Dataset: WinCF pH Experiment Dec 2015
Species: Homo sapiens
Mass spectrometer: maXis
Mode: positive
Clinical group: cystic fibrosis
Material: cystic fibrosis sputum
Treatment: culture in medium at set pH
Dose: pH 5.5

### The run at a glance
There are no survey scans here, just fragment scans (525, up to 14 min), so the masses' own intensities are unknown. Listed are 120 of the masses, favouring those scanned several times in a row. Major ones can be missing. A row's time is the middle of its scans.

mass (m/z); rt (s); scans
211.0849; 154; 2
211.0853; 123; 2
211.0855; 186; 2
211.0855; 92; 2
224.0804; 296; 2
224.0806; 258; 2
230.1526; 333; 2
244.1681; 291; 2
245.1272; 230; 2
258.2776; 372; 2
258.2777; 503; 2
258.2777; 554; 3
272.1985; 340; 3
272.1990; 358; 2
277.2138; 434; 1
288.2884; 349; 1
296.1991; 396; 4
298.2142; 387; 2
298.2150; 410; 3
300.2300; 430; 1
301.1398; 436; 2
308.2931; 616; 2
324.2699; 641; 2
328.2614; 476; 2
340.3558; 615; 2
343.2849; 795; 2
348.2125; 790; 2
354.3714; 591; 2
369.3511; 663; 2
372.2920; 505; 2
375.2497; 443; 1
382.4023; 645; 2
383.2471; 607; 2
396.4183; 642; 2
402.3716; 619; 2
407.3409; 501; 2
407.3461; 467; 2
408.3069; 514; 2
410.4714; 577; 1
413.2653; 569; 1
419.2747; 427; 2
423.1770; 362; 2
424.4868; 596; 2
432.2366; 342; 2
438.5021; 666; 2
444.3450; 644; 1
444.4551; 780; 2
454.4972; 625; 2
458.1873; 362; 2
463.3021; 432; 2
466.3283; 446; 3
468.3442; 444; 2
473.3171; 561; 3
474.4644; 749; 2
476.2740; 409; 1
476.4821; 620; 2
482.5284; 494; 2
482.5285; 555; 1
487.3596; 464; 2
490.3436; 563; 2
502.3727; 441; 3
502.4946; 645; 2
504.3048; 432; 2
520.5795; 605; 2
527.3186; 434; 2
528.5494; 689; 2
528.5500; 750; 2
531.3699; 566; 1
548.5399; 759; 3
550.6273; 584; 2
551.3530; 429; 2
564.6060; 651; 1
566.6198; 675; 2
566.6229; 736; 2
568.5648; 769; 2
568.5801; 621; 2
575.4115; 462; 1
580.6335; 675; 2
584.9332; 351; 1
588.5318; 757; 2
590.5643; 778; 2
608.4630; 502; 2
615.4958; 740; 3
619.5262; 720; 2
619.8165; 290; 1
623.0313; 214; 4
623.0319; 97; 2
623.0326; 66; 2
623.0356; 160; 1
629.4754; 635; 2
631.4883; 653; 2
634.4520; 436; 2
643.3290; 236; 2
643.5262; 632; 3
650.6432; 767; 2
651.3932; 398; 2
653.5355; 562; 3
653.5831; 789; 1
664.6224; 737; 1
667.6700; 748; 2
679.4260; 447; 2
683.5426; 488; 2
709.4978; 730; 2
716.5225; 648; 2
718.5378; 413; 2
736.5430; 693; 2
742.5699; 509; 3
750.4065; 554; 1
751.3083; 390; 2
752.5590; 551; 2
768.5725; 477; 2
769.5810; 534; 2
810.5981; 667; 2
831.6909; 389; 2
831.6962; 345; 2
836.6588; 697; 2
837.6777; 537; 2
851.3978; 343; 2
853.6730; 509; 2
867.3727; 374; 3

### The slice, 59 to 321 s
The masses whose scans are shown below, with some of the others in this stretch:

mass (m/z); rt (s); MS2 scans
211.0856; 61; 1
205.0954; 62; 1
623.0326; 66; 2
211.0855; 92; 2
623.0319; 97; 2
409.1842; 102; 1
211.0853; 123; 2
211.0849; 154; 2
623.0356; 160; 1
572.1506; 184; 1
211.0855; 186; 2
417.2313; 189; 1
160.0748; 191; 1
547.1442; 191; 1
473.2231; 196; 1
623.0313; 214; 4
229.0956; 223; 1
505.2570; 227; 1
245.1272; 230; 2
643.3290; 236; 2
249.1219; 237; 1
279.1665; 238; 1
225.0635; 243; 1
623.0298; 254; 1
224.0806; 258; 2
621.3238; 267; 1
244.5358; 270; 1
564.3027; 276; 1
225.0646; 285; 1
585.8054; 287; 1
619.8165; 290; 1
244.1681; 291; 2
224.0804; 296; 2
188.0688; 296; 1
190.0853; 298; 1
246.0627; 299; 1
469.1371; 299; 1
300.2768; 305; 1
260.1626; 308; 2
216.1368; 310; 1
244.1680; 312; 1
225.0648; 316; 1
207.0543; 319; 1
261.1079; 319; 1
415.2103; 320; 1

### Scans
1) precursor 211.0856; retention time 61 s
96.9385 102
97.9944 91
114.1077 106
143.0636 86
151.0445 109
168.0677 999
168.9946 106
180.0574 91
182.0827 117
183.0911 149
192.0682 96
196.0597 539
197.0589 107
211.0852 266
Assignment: C13H11N2O+; most likely C13H10N2O as [M+H]+. No structure assigned.
Ranked candidates: Pyocyanin, C[n+]1c2ccccc2nc2c([O-])cccc21 as [M+H]+ 0.35; C[n+]1c2ccccc2nc2cc(O)ccc21 as [M]+ 0.18; 1-Methoxyphenazine, COc1cccc2nc3ccccc3nc12 as [M+H]+ 0.08; something else 0.39
Fragment ions: 211.0852 precursor; 183.0911 C12H11N2+; 182.0827 C12H10N2+•; 168.0677 C11H8N2+•

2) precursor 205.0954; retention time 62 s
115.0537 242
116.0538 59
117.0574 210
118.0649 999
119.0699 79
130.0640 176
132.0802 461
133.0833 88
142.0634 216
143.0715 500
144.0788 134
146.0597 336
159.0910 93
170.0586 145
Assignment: Neutral formula C11H12N2O2 ([M+H]+); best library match Tryptophan, SMILES NC(Cc1c[nH]c2ccccc12)C(=O)O. No standard was run, so an isomer is possible. (Organoheterocyclic compounds / Indoles and derivatives).
Fragment ions: 170.0586 C11H8NO+; 159.0910 C10H11N2+ tryptophan immonium; 146.0597 C9H8NO+; 143.0715 C10H9N+•; 132.0802 C9H10N+ (*Cc1c[nH]c2ccccc12); 130.0640 C9H8N+ indolylmethyl (quinolinium); 118.0649 C8H8N+ (*c1c[nH]c2ccccc12); 117.0574 C8H7N+•; 115.0537 C9H7+

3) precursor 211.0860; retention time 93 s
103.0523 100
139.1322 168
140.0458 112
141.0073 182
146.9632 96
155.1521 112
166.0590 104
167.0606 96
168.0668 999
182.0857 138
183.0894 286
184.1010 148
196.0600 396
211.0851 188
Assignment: C13H11N2O+; most likely C13H10N2O as [M+H]+. No structure assigned.

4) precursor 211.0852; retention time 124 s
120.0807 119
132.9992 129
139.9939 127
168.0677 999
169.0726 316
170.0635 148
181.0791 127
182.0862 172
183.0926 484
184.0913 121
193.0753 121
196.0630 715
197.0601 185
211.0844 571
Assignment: Composition C13H11N2O+; not identified further. A better scan would help confirm this.

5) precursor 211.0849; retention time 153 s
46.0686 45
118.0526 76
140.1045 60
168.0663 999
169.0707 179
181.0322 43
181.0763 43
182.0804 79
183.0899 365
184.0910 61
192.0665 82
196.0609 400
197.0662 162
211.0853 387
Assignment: Tentative composition C13H11N2O+. The call may need more than this one scan. Some main peaks are unassigned, so the spectrum may be mixed.

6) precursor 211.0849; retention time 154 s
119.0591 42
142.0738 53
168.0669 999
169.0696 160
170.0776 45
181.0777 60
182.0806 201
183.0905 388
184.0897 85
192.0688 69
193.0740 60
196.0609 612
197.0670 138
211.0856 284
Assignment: [M+H]+ of C13H10N2O. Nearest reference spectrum Pyocyanin, Cn1c2cccc(=O)c-2nc2ccccc21; the fit is partial, so an isomer is as likely. Compound class: Organoheterocyclic compounds / Diazanaphthalenes.
Fragment ions: 211.0856 precursor; 196.0609 C12H8N2O+•; 193.0740 C13H9N2+; 183.0905 C12H11N2+; 168.0669 C11H8N2+•

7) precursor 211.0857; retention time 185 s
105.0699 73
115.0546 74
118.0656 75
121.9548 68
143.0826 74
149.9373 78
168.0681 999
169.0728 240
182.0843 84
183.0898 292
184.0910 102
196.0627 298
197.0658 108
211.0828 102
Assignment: [M+H]+ of C13H10N2O; probably Pyocyanin, C[n+]1c2ccccc2nc2c([O-])cccc21 or a near isomer. Class: Diazanaphthalenes.
Ranked candidates for C13H10N2O [M+H]+: Pyocyanin, C[n+]1c2ccccc2nc2c([O-])cccc21 0.42; something else 0.58
Fragment ions: 196.0627 C12H8N2O+•; 183.0898 C12H11N2+; 168.0681 C11H8N2+•; 118.0656 C8H8N+; 115.0546 C9H7+

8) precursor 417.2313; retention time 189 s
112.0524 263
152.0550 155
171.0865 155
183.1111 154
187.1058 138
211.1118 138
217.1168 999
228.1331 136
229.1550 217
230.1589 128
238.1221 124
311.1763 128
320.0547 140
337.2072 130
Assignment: No annotation.

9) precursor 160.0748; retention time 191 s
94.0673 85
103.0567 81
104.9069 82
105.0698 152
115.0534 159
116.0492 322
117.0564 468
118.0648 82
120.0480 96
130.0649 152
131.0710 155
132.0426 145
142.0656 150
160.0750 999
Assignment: C10H10NO+; most likely C10H9NO as [M+H]+. No structure assigned.

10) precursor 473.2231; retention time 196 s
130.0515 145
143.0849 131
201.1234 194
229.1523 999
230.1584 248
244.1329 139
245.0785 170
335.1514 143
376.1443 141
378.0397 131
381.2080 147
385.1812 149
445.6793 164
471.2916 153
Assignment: Fragments with one fitting formula: 143.0849 C11H11+.

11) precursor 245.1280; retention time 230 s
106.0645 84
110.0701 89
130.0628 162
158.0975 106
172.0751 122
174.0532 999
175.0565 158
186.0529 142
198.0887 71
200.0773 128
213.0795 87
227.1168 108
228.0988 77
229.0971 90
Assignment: Tentative composition C14H17N2O2+.
Fragment ions: 229.0971 C13H13N2O2+; 227.1168 C14H15N2O+; 186.0529 C11H8NO2+; 174.0532 C10H8NO2+; 172.0751 C11H10NO+; 106.0645 C7H8N+

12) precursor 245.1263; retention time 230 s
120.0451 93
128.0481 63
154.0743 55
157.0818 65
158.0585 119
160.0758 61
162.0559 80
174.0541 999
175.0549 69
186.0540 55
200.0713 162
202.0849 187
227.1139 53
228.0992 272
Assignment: C14H17N2O2+; most likely C14H16N2O2 as [M+H]+. No structure assigned.
Fragment ions: 202.0849 C12H12NO2+; 200.0713 C12H10NO2+; 186.0540 C11H8NO2+; 174.0541 C10H8NO2+; 160.0758 C10H10NO+; 158.0585 C10H8NO+; 128.0481 C9H6N+

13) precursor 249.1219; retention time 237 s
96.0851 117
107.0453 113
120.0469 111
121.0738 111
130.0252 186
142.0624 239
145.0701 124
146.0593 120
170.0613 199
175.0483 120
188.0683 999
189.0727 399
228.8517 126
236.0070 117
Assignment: C13H17N2O3+; most likely C13H16N2O3 as [M+H]+. No structure assigned. Some main peaks are unassigned, so the spectrum may be mixed.

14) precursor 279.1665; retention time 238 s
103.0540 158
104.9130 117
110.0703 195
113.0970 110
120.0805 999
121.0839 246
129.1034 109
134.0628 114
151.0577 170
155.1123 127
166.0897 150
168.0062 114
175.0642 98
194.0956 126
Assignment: Not annotated.

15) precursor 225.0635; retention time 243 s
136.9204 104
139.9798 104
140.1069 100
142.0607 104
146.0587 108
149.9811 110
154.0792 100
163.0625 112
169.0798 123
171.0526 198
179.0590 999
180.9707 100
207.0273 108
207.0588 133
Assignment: [M+H]+ of C13H8N2O2; best candidate, uncertain: phenazine-1-carboxylic acid, O=C(O)c1cccc2nc3ccccc3nc12.

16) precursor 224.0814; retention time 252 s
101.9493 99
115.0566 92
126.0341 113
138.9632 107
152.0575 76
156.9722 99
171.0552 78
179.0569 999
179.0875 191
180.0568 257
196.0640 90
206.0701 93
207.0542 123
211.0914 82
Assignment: Tentative composition C13H10N3O+. Some main peaks are unassigned, so the spectrum may be mixed.

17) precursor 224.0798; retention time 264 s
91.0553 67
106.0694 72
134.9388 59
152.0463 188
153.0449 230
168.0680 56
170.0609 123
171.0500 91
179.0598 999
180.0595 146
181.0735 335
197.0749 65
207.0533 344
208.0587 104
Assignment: C13H10N3O+; most likely C13H9N3O as [M+H]+. No structure assigned. A better scan would help confirm this.
Ranked candidates for C13H9N3O [M+H]+: phenazine-1-carboxamide, NC(=O)c1cccc2nc3ccccc3nc12 0.39; something else 0.61
Fragment ions: 207.0533 C13H7N2O+; 179.0598 C12H7N2+

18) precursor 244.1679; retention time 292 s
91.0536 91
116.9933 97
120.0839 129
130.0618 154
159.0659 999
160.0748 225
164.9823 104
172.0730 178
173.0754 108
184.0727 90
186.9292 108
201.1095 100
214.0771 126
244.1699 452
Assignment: C16H22NO+; most likely C16H21NO as [M+H]+. No structure assigned. Some main peaks are unassigned, so the spectrum may be mixed.

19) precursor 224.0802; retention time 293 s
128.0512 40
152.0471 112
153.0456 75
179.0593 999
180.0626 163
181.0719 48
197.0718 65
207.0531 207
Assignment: Likely phenazine-1-carboxamide, NC(=O)c1cccc2nc3ccccc3nc12 (C13H9N3O, [M+H]+). Class: Diazanaphthalenes. A better scan would help confirm this.
Ranked candidates for C13H9N3O [M+H]+: phenazine-1-carboxamide, NC(=O)c1cccc2nc3ccccc3nc12 0.89; something else 0.11
Fragment ions: 207.0531 C13H7N2O+; 179.0593 C12H7N2+

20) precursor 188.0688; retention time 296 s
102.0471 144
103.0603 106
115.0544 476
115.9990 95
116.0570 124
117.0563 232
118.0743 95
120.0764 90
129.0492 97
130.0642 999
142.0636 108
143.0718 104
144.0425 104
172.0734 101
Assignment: Composition C11H10NO2+; not identified further.
Fragment ions: 143.0718 C10H9N+•; 142.0636 C10H8N+; 130.0642 C9H8N+; 117.0563 C8H7N+•; 115.0544 C9H7+; 102.0471 C8H6+•

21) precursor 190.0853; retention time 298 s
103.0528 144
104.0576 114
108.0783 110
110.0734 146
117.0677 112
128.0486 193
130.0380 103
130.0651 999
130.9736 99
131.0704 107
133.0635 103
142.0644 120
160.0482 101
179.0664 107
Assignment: C11H12NO2+; most likely C11H11NO2 as [M+H]+. No structure assigned.
Fragment ions: 142.0644 C10H8N+; 133.0635 C9H9O+; 130.0651 C9H8N+; 128.0486 C9H6N+; 103.0528 C8H7+

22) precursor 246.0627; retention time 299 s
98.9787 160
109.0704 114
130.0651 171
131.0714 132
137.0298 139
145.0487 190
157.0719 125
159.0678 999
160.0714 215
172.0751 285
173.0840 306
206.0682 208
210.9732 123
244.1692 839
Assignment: Comes out with scan 19, and the two masses fit one molecule, C13H9N3O, as [M+H]+ there and [M+Na]+ here. The ion is then C13H9N3NaO+.

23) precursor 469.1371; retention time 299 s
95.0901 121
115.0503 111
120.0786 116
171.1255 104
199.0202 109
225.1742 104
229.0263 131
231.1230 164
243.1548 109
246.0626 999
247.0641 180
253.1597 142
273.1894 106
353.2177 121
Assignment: Elutes with scan 19, and the two masses fit one molecule, C13H9N3O, as [M+H]+ there and [2M+Na]+ here. That would make the ion C26H18N6NaO2+.

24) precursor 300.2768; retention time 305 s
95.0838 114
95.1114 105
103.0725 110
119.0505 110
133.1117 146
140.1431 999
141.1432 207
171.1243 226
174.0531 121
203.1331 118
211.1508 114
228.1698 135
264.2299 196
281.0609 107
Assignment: Not annotated.

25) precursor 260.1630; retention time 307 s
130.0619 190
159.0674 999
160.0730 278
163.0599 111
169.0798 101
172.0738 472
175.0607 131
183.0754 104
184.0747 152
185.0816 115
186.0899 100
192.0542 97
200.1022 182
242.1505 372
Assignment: C16H22NO2+; most likely C16H21NO2 as [M+H]+. No structure assigned. Some main peaks are unassigned, so the spectrum may be mixed.

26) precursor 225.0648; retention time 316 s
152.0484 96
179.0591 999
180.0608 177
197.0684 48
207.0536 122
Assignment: Level 2: phenazine-1-carboxylic acid | C13H8N2O2 | [M+H]+ | O=C(O)c1cccc2nc3ccccc3nc12. (Organoheterocyclic compounds > Diazanaphthalenes).
Fragment ions: 207.0536 C13H7N2O+; 179.0591 C12H7N2+; 152.0484 C11H6N+

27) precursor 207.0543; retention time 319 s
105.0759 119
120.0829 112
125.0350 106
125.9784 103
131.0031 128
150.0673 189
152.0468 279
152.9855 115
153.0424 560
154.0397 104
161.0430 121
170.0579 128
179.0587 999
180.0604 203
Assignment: Comes out with scan 26, and together they fit one molecule, C13H8N2O2, as [M+H]+ there and [M+H-H2O]+ here. So this ion is probably C13H7N2O+.

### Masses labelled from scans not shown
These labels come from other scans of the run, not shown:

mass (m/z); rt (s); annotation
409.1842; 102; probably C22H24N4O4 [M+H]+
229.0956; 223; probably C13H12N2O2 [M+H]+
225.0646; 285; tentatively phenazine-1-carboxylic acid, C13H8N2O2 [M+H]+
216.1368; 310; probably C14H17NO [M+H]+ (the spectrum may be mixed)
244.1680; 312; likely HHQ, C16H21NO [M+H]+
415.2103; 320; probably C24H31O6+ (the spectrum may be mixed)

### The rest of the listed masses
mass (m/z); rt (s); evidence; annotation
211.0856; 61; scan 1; probably C13H10N2O [M+H]+
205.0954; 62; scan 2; putatively Tryptophan, C11H12N2O2 [M+H]+
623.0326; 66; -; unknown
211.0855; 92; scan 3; probably C13H10N2O [M+H]+
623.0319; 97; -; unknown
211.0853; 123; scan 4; probably C13H11N2O+
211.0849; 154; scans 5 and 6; tentatively Pyocyanin or an isomer, C13H10N2O [M+H]+
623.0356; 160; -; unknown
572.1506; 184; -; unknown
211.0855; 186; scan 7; likely Pyocyanin or an isomer, C13H10N2O [M+H]+
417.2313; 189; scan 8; unknown
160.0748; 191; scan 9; probably C10H9NO [M+H]+
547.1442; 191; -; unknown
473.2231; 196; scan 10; unknown
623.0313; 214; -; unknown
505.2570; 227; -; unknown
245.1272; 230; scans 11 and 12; probably C14H16N2O2 [M+H]+
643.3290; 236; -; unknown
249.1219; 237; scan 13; probably C13H16N2O3 [M+H]+ (the spectrum may be mixed)
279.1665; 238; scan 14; unknown
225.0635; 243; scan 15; tentatively phenazine-1-carboxylic acid, C13H8N2O2 [M+H]+
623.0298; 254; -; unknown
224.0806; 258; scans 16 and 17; probably C13H9N3O [M+H]+
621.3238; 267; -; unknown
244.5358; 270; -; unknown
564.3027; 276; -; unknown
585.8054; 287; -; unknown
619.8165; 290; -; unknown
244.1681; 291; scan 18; probably C16H21NO [M+H]+ (the spectrum may be mixed)
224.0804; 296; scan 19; likely phenazine-1-carboxamide, C13H9N3O [M+H]+
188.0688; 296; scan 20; C11H10NO2+
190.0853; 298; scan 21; probably C11H11NO2 [M+H]+
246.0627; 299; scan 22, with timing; probably [M+Na]+ of the molecule that gives 224.0804 (likely phenazine-1-carboxamide)
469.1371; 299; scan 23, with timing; probably [2M+Na]+ of the molecule that gives 224.0804 (likely phenazine-1-carboxamide)
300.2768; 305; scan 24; unknown
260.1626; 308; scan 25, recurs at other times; probably C16H21NO2 [M+H]+ (the spectrum may be mixed) (perhaps background, or a peak's tail)
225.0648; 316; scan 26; putatively phenazine-1-carboxylic acid, C13H8N2O2 [M+H]+
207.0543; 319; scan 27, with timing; probably [M+H-H2O]+ of the molecule that gives 225.0648 (putatively phenazine-1-carboxylic acid)
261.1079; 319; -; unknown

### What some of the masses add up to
- At 296 s, 3 masses probably come from one molecule, likely phenazine-1-carboxamide (C13H9N3O): 224.0804 [M+H]+, 246.0627 [M+Na]+ and 469.1371 [2M+Na]+.
- At 316 s, 2 masses probably come from one molecule, putatively phenazine-1-carboxylic acid (C13H8N2O2): 225.0648 [M+H]+ and 207.0543 [M+H-H2O]+.